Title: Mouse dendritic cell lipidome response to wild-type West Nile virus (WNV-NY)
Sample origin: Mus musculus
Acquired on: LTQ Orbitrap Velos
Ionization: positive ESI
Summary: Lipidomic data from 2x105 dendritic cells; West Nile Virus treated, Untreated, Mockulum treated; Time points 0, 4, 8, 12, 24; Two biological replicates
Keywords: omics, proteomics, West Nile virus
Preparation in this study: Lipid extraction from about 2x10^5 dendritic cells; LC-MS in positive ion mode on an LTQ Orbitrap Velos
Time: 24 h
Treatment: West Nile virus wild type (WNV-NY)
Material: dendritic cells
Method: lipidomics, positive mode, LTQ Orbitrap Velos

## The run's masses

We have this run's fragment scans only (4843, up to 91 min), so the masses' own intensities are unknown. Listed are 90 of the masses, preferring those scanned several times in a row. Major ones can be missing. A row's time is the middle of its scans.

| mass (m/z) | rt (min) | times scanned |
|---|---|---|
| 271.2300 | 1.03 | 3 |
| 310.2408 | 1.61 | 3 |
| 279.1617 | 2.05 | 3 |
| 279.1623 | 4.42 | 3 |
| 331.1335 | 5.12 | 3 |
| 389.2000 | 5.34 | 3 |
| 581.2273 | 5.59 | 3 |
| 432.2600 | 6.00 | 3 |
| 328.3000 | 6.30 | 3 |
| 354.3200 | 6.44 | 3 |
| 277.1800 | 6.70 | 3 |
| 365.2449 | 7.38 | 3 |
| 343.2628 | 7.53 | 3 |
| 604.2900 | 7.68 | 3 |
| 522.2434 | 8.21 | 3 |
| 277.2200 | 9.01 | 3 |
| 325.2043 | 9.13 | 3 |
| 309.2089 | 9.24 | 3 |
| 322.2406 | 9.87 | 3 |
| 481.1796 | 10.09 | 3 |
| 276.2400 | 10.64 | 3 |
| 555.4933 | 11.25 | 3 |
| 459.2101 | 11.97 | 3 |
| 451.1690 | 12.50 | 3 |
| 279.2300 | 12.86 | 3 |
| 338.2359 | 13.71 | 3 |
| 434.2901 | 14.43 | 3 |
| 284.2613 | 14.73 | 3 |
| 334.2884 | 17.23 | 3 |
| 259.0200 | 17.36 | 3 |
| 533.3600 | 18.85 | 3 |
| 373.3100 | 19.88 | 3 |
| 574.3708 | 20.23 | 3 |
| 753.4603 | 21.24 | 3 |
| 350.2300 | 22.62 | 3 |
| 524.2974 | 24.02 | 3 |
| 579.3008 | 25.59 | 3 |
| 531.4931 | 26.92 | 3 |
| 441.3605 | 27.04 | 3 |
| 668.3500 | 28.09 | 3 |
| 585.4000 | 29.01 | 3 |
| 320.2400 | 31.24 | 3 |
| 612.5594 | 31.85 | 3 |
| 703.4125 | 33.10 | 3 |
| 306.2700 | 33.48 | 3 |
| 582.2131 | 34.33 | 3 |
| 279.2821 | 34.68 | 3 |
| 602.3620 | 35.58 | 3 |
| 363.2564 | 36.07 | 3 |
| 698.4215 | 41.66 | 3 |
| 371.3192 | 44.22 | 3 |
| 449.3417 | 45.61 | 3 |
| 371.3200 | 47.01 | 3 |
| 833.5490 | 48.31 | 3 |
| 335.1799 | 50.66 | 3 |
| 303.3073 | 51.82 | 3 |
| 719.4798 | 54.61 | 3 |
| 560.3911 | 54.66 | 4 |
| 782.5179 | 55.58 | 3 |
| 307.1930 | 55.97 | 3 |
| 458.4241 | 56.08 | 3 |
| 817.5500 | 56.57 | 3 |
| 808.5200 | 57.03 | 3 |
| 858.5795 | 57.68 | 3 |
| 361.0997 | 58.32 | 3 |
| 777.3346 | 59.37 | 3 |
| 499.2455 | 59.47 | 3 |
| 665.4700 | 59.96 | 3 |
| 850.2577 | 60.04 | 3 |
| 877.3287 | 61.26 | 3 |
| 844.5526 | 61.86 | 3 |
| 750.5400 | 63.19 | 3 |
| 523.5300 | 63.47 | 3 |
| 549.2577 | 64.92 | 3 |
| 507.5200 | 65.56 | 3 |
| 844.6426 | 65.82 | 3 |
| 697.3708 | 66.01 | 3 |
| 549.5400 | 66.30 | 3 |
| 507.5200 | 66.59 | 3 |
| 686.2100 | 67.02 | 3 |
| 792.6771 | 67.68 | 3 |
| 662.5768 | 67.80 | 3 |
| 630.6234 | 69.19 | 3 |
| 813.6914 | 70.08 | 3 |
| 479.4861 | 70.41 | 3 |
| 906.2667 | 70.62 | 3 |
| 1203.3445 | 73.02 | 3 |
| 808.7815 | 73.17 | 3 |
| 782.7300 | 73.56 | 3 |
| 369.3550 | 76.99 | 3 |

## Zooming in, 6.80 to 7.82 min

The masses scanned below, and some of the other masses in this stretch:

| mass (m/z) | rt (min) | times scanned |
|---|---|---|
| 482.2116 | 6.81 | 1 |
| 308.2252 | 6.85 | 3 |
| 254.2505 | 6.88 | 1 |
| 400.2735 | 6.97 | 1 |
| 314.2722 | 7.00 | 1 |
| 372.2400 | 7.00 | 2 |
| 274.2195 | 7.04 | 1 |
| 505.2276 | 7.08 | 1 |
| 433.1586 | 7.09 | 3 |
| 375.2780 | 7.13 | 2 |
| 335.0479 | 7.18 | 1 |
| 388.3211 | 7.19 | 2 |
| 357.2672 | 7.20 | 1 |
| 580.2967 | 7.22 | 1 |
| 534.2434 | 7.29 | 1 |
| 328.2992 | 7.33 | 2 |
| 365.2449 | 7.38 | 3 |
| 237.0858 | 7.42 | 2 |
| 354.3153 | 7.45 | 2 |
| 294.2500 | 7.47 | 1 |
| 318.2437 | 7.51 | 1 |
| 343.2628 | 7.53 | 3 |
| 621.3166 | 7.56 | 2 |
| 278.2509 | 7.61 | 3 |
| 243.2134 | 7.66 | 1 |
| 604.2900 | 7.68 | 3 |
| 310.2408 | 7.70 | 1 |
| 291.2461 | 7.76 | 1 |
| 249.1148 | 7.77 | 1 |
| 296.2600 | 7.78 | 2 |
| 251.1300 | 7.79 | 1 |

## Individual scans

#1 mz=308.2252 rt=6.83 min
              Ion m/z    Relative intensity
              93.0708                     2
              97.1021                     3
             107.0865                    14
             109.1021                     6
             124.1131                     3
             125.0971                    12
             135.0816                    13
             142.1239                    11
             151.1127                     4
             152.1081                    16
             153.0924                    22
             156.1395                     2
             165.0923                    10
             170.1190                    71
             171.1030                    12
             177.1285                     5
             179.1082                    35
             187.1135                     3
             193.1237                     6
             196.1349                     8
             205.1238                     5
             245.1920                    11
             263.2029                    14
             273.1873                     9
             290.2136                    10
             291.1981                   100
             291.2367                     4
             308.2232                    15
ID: Ion formula C18H30NO3+; adduct and structure open.
Annotated peaks: 308.2232: C18H30NO3+ (precursor); 291.1981: C18H27O3+ loss of NH3; 290.2136: C18H28NO2+ loss of H2O; 273.1873: C18H25O2+ loss of H2O + NH3; 263.2029: C17H27O2+ loss of CH3NO; 245.1920: C17H25O+ loss of CH5NO2; 205.1238: C13H17O2+ loss of C5H13NO; 196.1349: C11H18NO2+ loss of C7H12O; 193.1237: C12H17O2+ loss of C6H13NO; 179.1082: C11H15O2+ loss of C7H15NO; 177.1285: C12H17O+ loss of C6H13NO2; 171.1030: C9H15O3+ loss of C9H15N; 170.1190: C9H16NO2+ loss of C9H14O; 165.0923: C10H13O2+ loss of C8H17NO; 153.0924: C9H13O2+ loss of C9H17NO; 152.1081: C9H14NO+ loss of C9H16O2; 142.1239: C8H16NO+ loss of C10H14O2; 135.0816: C9H11O+ loss of C9H19NO2; 125.0971: C8H13O+ loss of C10H17NO2; 109.1021: C8H13+ loss of C10H17NO3; 107.0865: C8H11+

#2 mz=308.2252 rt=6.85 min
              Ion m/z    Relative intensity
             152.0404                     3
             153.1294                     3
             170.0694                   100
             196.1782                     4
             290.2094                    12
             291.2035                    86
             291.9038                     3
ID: Ion formula probably C18H30NO3+. Much of the strong signal is not assigned to this ion.

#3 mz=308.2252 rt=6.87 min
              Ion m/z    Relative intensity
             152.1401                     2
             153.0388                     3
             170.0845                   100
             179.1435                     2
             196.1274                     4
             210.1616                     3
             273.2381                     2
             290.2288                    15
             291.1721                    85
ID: Ion formula C18H30NO3+; adduct and structure open. A better scan would help confirm this. Much of the strong signal is not assigned to this ion.

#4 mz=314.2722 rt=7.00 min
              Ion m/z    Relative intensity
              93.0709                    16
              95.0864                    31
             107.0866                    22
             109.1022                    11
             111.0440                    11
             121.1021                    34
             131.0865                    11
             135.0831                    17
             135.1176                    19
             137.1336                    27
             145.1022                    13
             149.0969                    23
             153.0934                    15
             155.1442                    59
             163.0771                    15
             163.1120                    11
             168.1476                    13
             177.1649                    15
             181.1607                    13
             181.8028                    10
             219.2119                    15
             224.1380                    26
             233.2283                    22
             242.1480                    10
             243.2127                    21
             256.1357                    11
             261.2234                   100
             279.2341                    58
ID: Likely formula C18H32O3 ([M+NH4]+, ion C18H36NO3+).
Annotated peaks: 279.2341: C18H31O2+ loss of H2O + NH3; 261.2234: C18H29O+ loss of 2 H2O + NH3; 243.2127: C18H27+; 233.2283: C17H29+; 219.2119: C16H27+; 181.1607: C12H21O+ loss of C6H15NO2; 155.1442: C10H19O+ loss of C8H17NO2; 149.0969: C10H13O+; 145.1022: C11H13+; 137.1336: C10H17+ loss of C8H19NO3; 135.1176: C10H15+; 131.0865: C10H11+; 121.1021: C9H13+; 111.0440: C6H7O2+; 109.1022: C8H13+; 107.0866: C8H11+; 95.0864: C7H11+; 93.0709: C7H9+

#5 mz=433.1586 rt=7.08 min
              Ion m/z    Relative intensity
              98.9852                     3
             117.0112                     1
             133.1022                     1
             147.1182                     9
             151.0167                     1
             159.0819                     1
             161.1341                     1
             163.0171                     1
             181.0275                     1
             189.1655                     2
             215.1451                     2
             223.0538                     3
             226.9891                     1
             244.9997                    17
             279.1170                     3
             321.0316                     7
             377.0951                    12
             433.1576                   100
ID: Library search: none. Tentative formulas, best first: C19H31O7P2+, score 0.09. Mass differences fit C4H8 to 377.0951. By mass alone: 161.1341 C12H17+, 147.1182 C11H15+.

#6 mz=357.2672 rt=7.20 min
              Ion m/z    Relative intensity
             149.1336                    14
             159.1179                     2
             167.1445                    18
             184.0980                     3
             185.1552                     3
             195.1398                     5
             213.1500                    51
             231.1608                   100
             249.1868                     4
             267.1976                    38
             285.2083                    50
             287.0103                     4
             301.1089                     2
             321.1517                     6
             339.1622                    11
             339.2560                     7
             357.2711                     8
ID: Formula only (level 4): C20H36O5, [M+H]+.
Annotated peaks: 339.2560: C20H35O4+ loss of H2O; 285.2083: C16H29O4+ loss of C4H8O; 267.1976: C16H27O3+ loss of C4H10O2; 231.1608: C12H23O4+ loss of C8H14O; 213.1500: C12H21O3+ loss of C8H16O2; 195.1398: C12H19O2+ loss of C8H18O3; 167.1445: C11H19O+ loss of C9H18O4; 149.1336: C11H17+

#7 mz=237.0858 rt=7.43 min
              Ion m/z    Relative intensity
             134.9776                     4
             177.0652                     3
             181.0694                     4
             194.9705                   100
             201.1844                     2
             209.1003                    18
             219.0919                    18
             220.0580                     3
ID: Likely calcium adduct ion: CaC8H21O3S+. A better scan would help confirm this.

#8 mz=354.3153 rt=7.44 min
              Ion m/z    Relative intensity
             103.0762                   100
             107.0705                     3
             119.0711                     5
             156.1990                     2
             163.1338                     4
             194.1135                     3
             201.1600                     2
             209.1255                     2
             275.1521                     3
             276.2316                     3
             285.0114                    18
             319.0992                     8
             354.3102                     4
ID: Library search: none. Tentative formulas, best first: C20H40N3O2+, score 0.10. By mass alone: 103.0762 C5H11O2+.

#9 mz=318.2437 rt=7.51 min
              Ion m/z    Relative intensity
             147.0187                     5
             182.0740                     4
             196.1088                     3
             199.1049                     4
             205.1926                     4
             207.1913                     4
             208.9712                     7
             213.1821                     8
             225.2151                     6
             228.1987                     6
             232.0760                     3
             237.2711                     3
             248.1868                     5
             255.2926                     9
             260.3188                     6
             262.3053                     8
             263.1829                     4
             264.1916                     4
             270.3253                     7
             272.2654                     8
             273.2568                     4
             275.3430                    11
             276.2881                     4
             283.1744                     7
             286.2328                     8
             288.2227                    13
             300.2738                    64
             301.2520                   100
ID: Ion formula probably C18H33NNaO2+. Another ion of the same compound would help confirm this.

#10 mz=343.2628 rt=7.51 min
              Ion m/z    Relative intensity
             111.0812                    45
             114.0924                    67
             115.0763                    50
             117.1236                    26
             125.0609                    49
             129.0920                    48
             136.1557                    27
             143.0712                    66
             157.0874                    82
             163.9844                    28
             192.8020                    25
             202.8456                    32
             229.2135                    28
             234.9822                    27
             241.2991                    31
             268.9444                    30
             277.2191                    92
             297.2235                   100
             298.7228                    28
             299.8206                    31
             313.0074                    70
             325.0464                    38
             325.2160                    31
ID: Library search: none. No formula scored well. By mass alone: 143.0712 C7H11O3+, 129.0920 C7H13O2+, 125.0609 C7H9O2+, 115.0763 C6H11O2+, 114.0924 C6H12NO+, 111.0812 C7H11O+.

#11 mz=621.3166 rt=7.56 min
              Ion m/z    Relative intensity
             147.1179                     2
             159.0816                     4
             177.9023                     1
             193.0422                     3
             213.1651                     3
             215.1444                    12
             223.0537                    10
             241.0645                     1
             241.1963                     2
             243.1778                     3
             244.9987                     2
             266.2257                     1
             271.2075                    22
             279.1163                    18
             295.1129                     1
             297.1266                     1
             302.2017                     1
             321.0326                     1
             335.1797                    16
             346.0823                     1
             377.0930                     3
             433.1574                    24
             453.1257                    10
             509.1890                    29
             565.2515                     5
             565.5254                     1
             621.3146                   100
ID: Likely formula C33H50O7P2 ([M+H]+, ion C33H51O7P2+).
Annotated peaks: 621.3146: C33H51O7P2+ (precursor); 565.2515: C29H43O7P2+ loss of C4H8; 509.1890: C25H35O7P2+ loss of C8H16; 453.1257: C21H27O7P2+ loss of C12H24; 433.1574: C19H31O7P2+ loss of C14H20; 377.0930: C15H23O7P2+; 335.1797: C19H28O3P+; 297.1266: C15H22O4P+; 279.1163: C15H20O3P+; 271.2075: C19H27O+; 244.9987: C5H11O7P2+; 241.1963: C18H25+; 241.0645: C11H14O4P+; 223.0537: C11H12O3P+; 215.1444: C15H19O+; 213.1651: C16H21+; 159.0816: C11H11O+; 147.1179: C11H15+

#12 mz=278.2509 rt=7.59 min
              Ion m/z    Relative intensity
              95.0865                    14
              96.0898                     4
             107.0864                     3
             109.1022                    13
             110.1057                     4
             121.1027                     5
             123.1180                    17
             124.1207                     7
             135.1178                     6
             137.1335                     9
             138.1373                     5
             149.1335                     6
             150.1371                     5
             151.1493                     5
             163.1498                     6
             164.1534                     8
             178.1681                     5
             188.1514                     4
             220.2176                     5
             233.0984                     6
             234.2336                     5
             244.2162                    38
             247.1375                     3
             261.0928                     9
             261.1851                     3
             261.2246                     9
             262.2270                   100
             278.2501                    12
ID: Ion formula C18H32NO+; adduct and structure open. A better scan would help confirm this.

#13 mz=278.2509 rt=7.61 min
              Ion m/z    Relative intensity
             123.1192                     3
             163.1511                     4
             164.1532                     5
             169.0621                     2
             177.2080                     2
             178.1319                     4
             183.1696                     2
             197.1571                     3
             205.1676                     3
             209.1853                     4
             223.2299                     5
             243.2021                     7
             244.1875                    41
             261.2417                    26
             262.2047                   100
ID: Ion formula probably C18H32NO+. A better scan would help confirm this. Much of the strong signal is not assigned to this ion.

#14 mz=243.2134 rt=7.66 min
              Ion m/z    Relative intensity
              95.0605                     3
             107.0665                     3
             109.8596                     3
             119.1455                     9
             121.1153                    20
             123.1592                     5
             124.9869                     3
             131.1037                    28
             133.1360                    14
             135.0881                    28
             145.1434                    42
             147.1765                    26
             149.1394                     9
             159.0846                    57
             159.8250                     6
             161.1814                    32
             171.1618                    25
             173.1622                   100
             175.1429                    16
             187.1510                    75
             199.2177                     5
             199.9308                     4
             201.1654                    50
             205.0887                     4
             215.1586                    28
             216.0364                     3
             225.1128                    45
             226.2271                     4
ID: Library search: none. No formula scored well. Mass differences fit C3H6 to 201.1654, C4H8 to 187.1510.

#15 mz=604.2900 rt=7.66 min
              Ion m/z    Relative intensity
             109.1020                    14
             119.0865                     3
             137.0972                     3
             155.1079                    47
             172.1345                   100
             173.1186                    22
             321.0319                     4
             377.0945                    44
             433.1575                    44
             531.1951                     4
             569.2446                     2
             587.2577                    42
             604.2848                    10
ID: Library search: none. No formula scored well. By mass alone: 173.1186 C9H17O3+, 172.1345 C9H18NO2+, 155.1079 C9H15O2+, 109.1020 C8H13+.

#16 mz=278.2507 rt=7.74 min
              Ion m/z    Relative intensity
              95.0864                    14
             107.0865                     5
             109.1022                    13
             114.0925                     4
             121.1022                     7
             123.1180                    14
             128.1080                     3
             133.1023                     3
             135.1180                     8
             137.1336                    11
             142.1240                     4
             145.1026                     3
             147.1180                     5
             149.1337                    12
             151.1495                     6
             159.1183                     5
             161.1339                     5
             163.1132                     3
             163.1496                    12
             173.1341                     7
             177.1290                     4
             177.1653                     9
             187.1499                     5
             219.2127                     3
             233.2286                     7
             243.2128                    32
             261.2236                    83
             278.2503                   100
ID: Ion formula C18H32NO+; adduct and structure open. Another ion of the same compound would help confirm this.
Annotated peaks: 278.2503: C18H32NO+ (precursor); 261.2236: C18H29O+ loss of NH3; 243.2128: C18H27+ loss of H2O + NH3; 233.2286: C17H29+ loss of CH3NO; 219.2127: C16H27+ loss of C2H5NO; 177.1653: C13H21+ loss of C5H11NO; 177.1290: C12H17O+ loss of C6H15N; 163.1496: C12H19+ loss of C6H13NO; 161.1339: C12H17+ loss of C6H15NO; 151.1495: C11H19+ loss of C7H13NO; 149.1337: C11H17+ loss of C7H15NO; 147.1180: C11H15+ loss of C7H17NO; 145.1026: C11H13+; 142.1240: C8H16NO+ loss of C10H16; 137.1336: C10H17+ loss of C8H15NO; 135.1180: C10H15+ loss of C8H17NO; 123.1180: C9H15+ loss of C9H17NO; 121.1022: C9H13+ loss of C9H19NO; 114.0925: C6H12NO+ loss of C12H20; 109.1022: C8H13+ loss of C10H19NO; 107.0865: C8H11+ loss of C10H21NO; 95.0864: C7H11+ loss of C11H21NO

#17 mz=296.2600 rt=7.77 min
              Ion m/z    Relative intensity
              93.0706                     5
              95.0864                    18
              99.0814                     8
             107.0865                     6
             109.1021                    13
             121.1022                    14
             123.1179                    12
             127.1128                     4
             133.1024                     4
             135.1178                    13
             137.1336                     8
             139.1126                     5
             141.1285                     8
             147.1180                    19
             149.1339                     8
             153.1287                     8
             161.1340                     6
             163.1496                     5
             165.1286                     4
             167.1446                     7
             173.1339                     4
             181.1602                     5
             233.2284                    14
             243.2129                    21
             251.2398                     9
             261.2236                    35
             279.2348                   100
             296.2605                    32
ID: Ion formula C18H34NO2+; adduct and structure open.
Annotated peaks: 296.2605: C18H34NO2+ (precursor); 279.2348: C18H31O2+ loss of NH3; 261.2236: C18H29O+ loss of H2O + NH3; 251.2398: C17H31O+ loss of CH3NO; 243.2129: C18H27+ loss of 2 H2O + NH3; 233.2284: C17H29+ loss of CH5NO2; 181.1602: C12H21O+ loss of C6H13NO; 167.1446: C11H19O+ loss of C7H15NO; 165.1286: C11H17O+ loss of C7H17NO; 163.1496: C12H19+ loss of C6H15NO2; 161.1340: C12H17+; 153.1287: C10H17O+ loss of C8H17NO; 149.1339: C11H17+ loss of C7H17NO2; 147.1180: C11H15+; 141.1285: C9H17O+ loss of C9H17NO; 139.1126: C9H15O+ loss of C9H19NO; 137.1336: C10H17+ loss of C8H17NO2; 135.1178: C10H15+ loss of C8H19NO2; 133.1024: C10H13+; 127.1128: C8H15O+ loss of C10H19NO; 123.1179: C9H15+ loss of C9H19NO2; 121.1022: C9H13+ loss of C9H21NO2; 109.1021: C8H13+ loss of C10H21NO2; 107.0865: C8H11+ loss of C10H23NO2; 99.0814: C6H11O+ loss of C12H23NO; 95.0864: C7H11+; 93.0706: C7H9+

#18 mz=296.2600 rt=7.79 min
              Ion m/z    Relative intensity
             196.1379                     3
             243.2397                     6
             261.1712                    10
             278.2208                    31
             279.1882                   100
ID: Ion formula C18H34NO2+; adduct and structure open. A better scan would help confirm this. Much of the strong signal is not assigned to this ion.

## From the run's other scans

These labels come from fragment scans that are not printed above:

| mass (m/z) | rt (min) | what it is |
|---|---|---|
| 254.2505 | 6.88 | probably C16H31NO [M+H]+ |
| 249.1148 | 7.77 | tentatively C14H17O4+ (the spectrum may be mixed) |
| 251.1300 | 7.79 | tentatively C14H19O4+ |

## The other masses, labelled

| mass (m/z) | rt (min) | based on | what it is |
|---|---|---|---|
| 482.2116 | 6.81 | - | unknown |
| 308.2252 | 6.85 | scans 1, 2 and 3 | C18H30NO3+ |
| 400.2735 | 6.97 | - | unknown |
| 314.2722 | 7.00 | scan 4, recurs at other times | probably C18H32O3 [M+NH4]+ (perhaps background, or a peak's tail) |
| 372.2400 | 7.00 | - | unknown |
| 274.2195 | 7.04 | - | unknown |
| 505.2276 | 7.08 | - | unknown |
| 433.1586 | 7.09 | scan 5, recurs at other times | unknown (perhaps background, or a peak's tail) |
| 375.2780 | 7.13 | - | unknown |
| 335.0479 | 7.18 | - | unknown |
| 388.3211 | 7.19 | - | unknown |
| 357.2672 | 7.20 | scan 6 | probably C20H36O5 [M+H]+ |
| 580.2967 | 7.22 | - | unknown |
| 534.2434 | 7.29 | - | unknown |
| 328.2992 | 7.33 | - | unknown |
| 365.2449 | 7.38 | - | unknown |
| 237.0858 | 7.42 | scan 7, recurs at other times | probably a calcium adduct ion (perhaps background, or a peak's tail) |
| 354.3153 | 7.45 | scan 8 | unknown |
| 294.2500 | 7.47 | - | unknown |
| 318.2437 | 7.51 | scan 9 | tentatively C18H33NNaO2+ |
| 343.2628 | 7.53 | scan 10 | unknown |
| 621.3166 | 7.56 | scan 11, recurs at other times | probably C33H50O7P2 [M+H]+ (perhaps background, or a peak's tail) |
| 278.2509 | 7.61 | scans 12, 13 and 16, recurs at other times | probably C18H32NO+ (perhaps background, or a peak's tail) |
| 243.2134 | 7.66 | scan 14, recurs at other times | unknown (perhaps background, or a peak's tail) |
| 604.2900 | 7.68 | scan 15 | unknown |
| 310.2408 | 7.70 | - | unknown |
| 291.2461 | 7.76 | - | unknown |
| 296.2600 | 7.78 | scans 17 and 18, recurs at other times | C18H34NO2+ (perhaps background, or a peak's tail) |